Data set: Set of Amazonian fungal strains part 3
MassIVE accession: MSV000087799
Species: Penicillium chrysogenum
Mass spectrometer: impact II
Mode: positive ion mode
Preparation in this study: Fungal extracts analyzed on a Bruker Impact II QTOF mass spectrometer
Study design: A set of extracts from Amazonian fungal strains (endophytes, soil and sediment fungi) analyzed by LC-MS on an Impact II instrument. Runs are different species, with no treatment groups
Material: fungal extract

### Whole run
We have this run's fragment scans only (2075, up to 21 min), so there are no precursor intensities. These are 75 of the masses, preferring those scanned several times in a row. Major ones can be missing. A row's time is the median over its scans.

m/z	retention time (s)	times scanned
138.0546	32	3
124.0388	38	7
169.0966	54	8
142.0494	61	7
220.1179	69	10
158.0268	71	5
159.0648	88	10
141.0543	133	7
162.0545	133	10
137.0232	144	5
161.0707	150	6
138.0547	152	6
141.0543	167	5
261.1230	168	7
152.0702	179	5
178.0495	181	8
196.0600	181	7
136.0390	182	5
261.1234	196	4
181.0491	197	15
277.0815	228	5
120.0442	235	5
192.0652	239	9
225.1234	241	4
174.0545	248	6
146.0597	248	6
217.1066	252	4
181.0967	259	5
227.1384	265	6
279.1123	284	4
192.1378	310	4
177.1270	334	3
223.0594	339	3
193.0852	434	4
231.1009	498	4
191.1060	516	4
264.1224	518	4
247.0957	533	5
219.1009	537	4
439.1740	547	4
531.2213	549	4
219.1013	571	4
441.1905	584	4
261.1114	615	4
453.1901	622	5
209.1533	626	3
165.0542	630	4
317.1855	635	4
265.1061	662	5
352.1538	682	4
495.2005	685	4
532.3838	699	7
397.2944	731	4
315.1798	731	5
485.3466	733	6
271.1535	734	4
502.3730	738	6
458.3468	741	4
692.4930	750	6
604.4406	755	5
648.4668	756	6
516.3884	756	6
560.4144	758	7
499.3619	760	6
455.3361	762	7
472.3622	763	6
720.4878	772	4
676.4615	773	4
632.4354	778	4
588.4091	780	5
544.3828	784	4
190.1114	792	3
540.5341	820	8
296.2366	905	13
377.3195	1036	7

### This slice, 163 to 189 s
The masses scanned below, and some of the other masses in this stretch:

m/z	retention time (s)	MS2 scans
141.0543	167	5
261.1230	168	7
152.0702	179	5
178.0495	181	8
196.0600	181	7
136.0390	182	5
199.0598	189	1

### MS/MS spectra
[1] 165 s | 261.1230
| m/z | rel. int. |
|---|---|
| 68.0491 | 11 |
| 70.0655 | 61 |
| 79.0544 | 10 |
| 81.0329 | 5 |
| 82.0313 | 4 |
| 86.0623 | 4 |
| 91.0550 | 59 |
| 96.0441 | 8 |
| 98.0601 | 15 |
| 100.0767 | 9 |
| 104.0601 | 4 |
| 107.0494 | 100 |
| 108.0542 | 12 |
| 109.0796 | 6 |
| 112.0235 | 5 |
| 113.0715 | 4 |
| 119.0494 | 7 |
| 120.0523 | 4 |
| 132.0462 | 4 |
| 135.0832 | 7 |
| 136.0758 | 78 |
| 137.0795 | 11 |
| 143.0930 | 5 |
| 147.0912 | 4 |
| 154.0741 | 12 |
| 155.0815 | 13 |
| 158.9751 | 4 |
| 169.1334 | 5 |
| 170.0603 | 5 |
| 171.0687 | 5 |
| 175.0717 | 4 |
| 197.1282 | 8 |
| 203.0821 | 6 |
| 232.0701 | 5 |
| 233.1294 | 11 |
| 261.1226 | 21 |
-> C14H16N2O3, [M+H]+: cyclo(tyrosyl-prolyl) or an isomer (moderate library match). O=C1NC(Cc2ccc(O)cc2)C(=O)N2CCCC12.
Peaks: 70.0655: C4H8N+; 79.0544: C6H7+; 91.0550: C7H7+; 98.0601: C5H8NO+; 107.0494: C7H7O+; 113.0715: C5H9N2O+; 119.0494: C8H7O+; 136.0758: C8H10NO+; 154.0741: C7H10N2O2+•; 155.0815: C7H11N2O2+; 233.1294: C13H17N2O2+ (CO lost); 261.1226: C14H17N2O3+ (precursor)

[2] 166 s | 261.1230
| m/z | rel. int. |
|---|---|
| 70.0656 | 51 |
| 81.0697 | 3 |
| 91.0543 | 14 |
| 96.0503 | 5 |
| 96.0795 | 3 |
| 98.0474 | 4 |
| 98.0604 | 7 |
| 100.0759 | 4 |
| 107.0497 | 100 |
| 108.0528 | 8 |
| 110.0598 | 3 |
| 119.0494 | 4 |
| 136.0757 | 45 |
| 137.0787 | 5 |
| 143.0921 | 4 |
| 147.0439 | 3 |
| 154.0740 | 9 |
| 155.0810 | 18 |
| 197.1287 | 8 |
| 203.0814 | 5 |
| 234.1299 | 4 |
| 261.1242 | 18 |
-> Level 3: C14H16N2O3 | [M+H]+ | cyclo(tyrosyl-prolyl) or isomer | O=C1NC(Cc2ccc(O)cc2)C(=O)N2CCCC12.
Peaks: 70.0656: C4H8N+; 91.0543: C7H7+; 98.0604: C5H8NO+; 107.0497: C7H7O+; 110.0598: C6H8NO+; 119.0494: C8H7O+; 136.0757: C8H10NO+; 147.0439: C9H7O2+; 155.0810: C7H11N2O2+; 261.1242: C14H17N2O3+ (precursor)

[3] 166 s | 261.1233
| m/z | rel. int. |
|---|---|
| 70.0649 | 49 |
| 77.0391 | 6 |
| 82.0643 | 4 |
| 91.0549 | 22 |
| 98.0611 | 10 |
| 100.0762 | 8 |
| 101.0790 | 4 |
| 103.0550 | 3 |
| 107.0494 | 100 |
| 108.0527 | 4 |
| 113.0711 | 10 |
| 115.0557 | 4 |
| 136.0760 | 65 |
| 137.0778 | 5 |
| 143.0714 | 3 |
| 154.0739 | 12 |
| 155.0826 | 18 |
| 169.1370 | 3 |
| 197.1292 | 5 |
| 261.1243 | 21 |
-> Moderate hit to cyclo(tyrosyl-prolyl), O=C1NC(Cc2ccc(O)cc2)C(=O)N2CCCC12; C14H16N2O3 as [M+H]+. The formula is firmer than the structure.
Peaks: 70.0649: C4H8N+; 91.0549: C7H7+; 98.0611: C5H8NO+; 107.0494: C7H7O+; 113.0711: C5H9N2O+; 136.0760: C8H10NO+; 154.0739: C7H10N2O2+•; 155.0826: C7H11N2O2+; 261.1243: C14H17N2O3+ (precursor)

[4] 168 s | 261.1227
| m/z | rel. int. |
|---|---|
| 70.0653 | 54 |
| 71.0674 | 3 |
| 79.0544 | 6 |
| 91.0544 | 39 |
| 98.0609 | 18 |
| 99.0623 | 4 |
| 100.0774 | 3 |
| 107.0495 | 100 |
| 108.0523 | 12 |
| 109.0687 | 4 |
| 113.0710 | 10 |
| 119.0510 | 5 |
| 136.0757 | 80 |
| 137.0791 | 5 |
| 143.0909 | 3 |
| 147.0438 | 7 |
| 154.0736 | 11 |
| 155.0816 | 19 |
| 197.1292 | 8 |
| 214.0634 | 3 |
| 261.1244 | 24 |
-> [M+H]+, C14H16N2O3, O=C1NC(Cc2ccc(O)cc2)C(=O)N2CCCC12, cyclo(tyrosyl-prolyl) [level 2].
Peaks: 70.0653: C4H8N+ pyrrolinium (proline/pyrrolidine immonium); 79.0544: C6H7+; 91.0544: C7H7+ benzyl/tropylium; 98.0609: C5H8NO+; 107.0495: C7H7O+ hydroxybenzyl; 113.0710: C5H9N2O+; 136.0757: C8H10NO+ tyrosine immonium; 147.0438: C9H7O2+; 154.0736: C7H10N2O2+•; 155.0816: C7H11N2O2+ from *C1NC(=O)C2CCCN2C1=O; 261.1244: C14H17N2O3+ (precursor)

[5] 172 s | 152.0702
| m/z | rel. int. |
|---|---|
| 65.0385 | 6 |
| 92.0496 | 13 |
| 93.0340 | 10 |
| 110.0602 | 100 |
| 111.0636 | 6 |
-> Ion formula C8H10NO2+; adduct and structure open. Estimated probability 1.00.
Peaks: 65.0385: C5H5+ (C3H5NO2 lost); 92.0496: C6H6N+ (C2H4O2 lost); 93.0340: C6H5O+ (C2H5NO lost); 110.0602: C6H8NO+ (C2H2O lost)

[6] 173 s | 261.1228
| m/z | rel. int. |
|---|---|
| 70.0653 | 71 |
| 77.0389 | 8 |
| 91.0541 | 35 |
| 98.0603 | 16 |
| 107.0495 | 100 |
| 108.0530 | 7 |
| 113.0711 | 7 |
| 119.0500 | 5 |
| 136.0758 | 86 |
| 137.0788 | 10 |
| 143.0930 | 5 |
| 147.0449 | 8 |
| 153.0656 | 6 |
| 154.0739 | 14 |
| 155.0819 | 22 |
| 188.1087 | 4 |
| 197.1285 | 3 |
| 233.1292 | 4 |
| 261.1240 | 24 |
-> Neutral formula C14H16N2O3 ([M+H]+); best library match cyclo(tyrosyl-prolyl), SMILES O=C1NC(Cc2ccc(O)cc2)C(=O)N2CCCC12.
Peaks: 70.0653: C4H8N+ pyrrolinium (proline/pyrrolidine immonium); 77.0389: C6H5+ phenyl; 91.0541: C7H7+ benzyl/tropylium; 98.0603: C5H8NO+; 107.0495: C7H7O+ hydroxybenzyl; 113.0711: C5H9N2O+; 119.0500: C8H7O+; 136.0758: C8H10NO+ tyrosine immonium; 147.0449: C9H7O2+; 153.0656: C7H9N2O2+ from *C1NC(=O)C2CCCN2C1=O; 154.0739: C7H10N2O2+•; 155.0819: C7H11N2O2+ from *C1NC(=O)C2CCCN2C1=O; 233.1292: C13H17N2O2+ (CO lost); 261.1240: C14H17N2O3+ (precursor)

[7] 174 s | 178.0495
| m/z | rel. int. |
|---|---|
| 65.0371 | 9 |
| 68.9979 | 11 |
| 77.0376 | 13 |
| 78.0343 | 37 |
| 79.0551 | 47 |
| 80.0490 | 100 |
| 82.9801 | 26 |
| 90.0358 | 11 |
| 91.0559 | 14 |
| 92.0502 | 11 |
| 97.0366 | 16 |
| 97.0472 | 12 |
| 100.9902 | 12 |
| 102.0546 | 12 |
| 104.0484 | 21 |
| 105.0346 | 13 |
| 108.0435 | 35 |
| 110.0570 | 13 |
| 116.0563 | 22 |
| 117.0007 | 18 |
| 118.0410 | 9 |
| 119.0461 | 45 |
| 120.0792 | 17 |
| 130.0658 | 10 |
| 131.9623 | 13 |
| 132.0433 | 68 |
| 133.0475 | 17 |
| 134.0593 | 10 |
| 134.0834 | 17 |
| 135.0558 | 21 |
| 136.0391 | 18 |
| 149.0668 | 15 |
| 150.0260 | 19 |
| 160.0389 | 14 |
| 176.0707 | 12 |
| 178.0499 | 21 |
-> C9H8NO3+; most likely C9H7NO3 as [M+H]+. No structure assigned.

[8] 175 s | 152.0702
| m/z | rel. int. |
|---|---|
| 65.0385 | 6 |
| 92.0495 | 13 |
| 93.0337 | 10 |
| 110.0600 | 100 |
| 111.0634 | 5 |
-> Ion formula C8H10NO2+; adduct and structure open. Estimated probability 1.00.
Peaks: 65.0385: C5H5+ (C3H5NO2 lost); 92.0495: C6H6N+ (C2H4O2 lost); 93.0337: C6H5O+ (C2H5NO lost); 110.0600: C6H8NO+ (C2H2O lost)

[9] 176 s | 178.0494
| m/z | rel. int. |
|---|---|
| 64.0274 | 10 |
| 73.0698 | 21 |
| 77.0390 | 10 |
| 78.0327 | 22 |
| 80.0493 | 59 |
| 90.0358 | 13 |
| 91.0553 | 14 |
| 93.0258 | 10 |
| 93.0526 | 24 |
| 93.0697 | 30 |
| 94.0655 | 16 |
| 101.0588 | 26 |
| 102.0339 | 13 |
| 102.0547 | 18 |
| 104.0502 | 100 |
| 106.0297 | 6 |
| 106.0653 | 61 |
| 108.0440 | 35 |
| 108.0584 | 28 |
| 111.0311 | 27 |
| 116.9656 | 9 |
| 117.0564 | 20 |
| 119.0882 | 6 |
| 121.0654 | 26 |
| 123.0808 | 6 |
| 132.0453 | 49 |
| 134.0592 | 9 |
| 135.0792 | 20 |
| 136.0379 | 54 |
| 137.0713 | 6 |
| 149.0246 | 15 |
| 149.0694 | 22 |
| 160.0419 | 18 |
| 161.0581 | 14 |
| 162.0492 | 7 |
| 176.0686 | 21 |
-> C9H8NO3+; most likely C9H7NO3 as [M+H]+. No structure assigned. Estimated probability 0.90.
Peaks: 77.0390: C6H5+; 80.0493: C5H6N+ (C4H2O3 lost); 91.0553: C7H7+ (C2HNO3 lost); 94.0655: C6H8N+ (C3O3 lost); 102.0339: C7H4N+ (C2H4O3 lost); 104.0502: C7H6N+ (C2H2O3 lost); 106.0297: C6H4NO+ (C3H4O2 lost); 106.0653: C7H8N+ (C2O3 lost); 108.0440: C6H6NO+ (C3H2O2 lost); 111.0311: C5H5NO2+•; 117.0564: C8H7N+•; 132.0453: C8H6NO+ (CH2O2 lost); 134.0592: C8H8NO+ (CO2 lost)

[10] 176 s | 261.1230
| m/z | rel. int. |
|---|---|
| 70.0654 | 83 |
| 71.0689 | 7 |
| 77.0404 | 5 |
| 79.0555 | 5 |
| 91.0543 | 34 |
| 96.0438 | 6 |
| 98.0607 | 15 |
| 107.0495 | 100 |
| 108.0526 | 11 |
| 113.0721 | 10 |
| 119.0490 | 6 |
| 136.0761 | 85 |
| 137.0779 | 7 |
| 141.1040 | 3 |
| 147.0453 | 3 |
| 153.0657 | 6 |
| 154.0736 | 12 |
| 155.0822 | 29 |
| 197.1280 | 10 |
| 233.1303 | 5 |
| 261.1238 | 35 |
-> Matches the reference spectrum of cyclo(tyrosyl-prolyl). Formula C14H16N2O3, ion [M+H]+, structure O=C1NC(Cc2ccc(O)cc2)C(=O)N2CCCC12.
Peaks: 70.0654: C4H8N+ pyrrolinium (proline/pyrrolidine immonium); 91.0543: C7H7+ benzyl/tropylium; 96.0438: C5H6NO+; 98.0607: C5H8NO+; 107.0495: C7H7O+ hydroxybenzyl; 119.0490: C8H7O+; 136.0761: C8H10NO+ tyrosine immonium; 153.0657: C7H9N2O2+ from *C1NC(=O)C2CCCN2C1=O; 154.0736: C7H10N2O2+•; 155.0822: C7H11N2O2+ from *C1NC(=O)C2CCCN2C1=O; 261.1238: C14H17N2O3+ (precursor)

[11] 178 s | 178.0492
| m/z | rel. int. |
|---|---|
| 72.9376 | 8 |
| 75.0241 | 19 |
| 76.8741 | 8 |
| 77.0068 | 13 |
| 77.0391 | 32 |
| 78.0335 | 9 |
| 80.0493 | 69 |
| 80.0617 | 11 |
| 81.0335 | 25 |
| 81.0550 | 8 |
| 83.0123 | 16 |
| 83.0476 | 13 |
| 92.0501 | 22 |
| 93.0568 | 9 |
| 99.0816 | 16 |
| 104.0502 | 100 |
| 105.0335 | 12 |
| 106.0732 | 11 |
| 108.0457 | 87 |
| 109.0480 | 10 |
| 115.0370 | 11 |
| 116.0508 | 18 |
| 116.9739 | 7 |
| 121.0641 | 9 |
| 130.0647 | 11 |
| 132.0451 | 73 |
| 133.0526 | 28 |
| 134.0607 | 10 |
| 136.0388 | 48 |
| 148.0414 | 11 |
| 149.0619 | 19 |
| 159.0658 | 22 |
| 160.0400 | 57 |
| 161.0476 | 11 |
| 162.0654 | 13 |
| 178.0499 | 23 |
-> C9H8NO3+; most likely C9H7NO3 as [M+H]+. No structure assigned. Estimated probability 0.84.
Peaks: 77.0391: C6H5+; 78.0335: C5H4N+; 80.0493: C5H6N+ (C4H2O3 lost); 81.0335: C5H5O+ (C4H3NO2 lost); 83.0123: C4H3O2+ (C5H5NO lost); 92.0501: C6H6N+ (C3H2O3 lost); 104.0502: C7H6N+ (C2H2O3 lost); 105.0335: C7H5O+ (C2H3NO2 lost); 132.0451: C8H6NO+ (CH2O2 lost); 133.0526: C8H7NO+•; 134.0607: C8H8NO+ (CO2 lost); 136.0388: C7H6NO2+ (C2H2O lost); 160.0400: C9H6NO2+ (H2O lost); 161.0476: C9H7NO2+•; 178.0499: C9H8NO3+ (precursor)

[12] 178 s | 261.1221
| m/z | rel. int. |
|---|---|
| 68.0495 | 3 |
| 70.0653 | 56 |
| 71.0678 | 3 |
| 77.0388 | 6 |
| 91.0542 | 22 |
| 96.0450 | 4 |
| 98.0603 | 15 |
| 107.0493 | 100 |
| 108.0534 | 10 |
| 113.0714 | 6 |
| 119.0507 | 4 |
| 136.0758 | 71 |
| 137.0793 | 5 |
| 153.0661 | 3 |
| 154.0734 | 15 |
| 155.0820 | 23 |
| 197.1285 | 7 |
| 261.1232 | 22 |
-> cyclo(tyrosyl-prolyl), C14H16N2O3, [M+H]+, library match (level 2). SMILES O=C1NC(Cc2ccc(O)cc2)C(=O)N2CCCC12.
Peaks: 70.0653: C4H8N+ pyrrolinium (proline/pyrrolidine immonium); 77.0388: C6H5+ phenyl; 91.0542: C7H7+ benzyl/tropylium; 96.0450: C5H6NO+; 98.0603: C5H8NO+; 107.0493: C7H7O+ hydroxybenzyl; 113.0714: C5H9N2O+; 136.0758: C8H10NO+ tyrosine immonium; 153.0661: C7H9N2O2+ from *C1NC(=O)C2CCCN2C1=O; 154.0734: C7H10N2O2+•; 155.0820: C7H11N2O2+ from *C1NC(=O)C2CCCN2C1=O; 261.1232: C14H17N2O3+ (precursor)

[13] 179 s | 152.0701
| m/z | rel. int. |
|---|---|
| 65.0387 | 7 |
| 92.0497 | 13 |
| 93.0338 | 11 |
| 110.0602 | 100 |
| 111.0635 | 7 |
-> C8H10NO2+; most likely C8H9NO2 as [M+H]+. No structure assigned. Estimated probability 0.97.
Peaks: 65.0387: C5H5+ (C3H5NO2 lost); 92.0497: C6H6N+ (C2H4O2 lost); 93.0338: C6H5O+ (C2H5NO lost); 110.0602: C6H8NO+ (C2H2O lost)
Ranked candidates for C8H9NO2 [M+H]+: Acetaminophen, CC(=O)Nc1ccc(O)cc1 (0.43); 2-Acetamidophenol, CC(=O)Nc1ccccc1O (0.18); none of these (0.39)

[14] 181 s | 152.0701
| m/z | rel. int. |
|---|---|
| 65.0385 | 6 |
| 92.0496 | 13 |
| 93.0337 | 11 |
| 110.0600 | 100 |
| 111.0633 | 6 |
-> Ion formula C8H10NO2+; adduct and structure open. Estimated probability 1.00.
Peaks: 65.0385: C5H5+ (C3H5NO2 lost); 92.0496: C6H6N+ (C2H4O2 lost); 93.0337: C6H5O+ (C2H5NO lost); 110.0600: C6H8NO+ (C2H2O lost)

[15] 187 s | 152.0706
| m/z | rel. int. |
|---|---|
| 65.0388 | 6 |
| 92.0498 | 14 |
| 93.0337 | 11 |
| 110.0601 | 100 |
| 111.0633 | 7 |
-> Acetaminophen, CC(=O)Nc1ccc(O)cc1; C8H9NO2, [M+H]+. No standard was run. Estimated probability 0.90.
Peaks: 65.0388: C5H5+ (C3H5NO2 lost); 92.0498: C6H6N+ (C2H4O2 lost); 93.0337: C6H5O+ from *c1ccc(O)cc1; 110.0601: C6H8NO+ (C2H2O lost)
Ranked candidates for C8H9NO2 [M+H]+: Acetaminophen, CC(=O)Nc1ccc(O)cc1 (0.90); none of these (0.10)

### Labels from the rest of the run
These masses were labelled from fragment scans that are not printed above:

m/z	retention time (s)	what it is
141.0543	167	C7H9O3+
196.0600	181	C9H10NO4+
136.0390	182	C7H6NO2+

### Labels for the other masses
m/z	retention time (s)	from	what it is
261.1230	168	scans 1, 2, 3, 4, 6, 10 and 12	putatively cyclo(tyrosyl-prolyl), C14H16N2O3 [M+H]+
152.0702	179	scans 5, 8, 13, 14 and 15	Acetaminophen, C8H9NO2 [M+H]+
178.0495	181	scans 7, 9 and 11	probably C9H7NO3 [M+H]+
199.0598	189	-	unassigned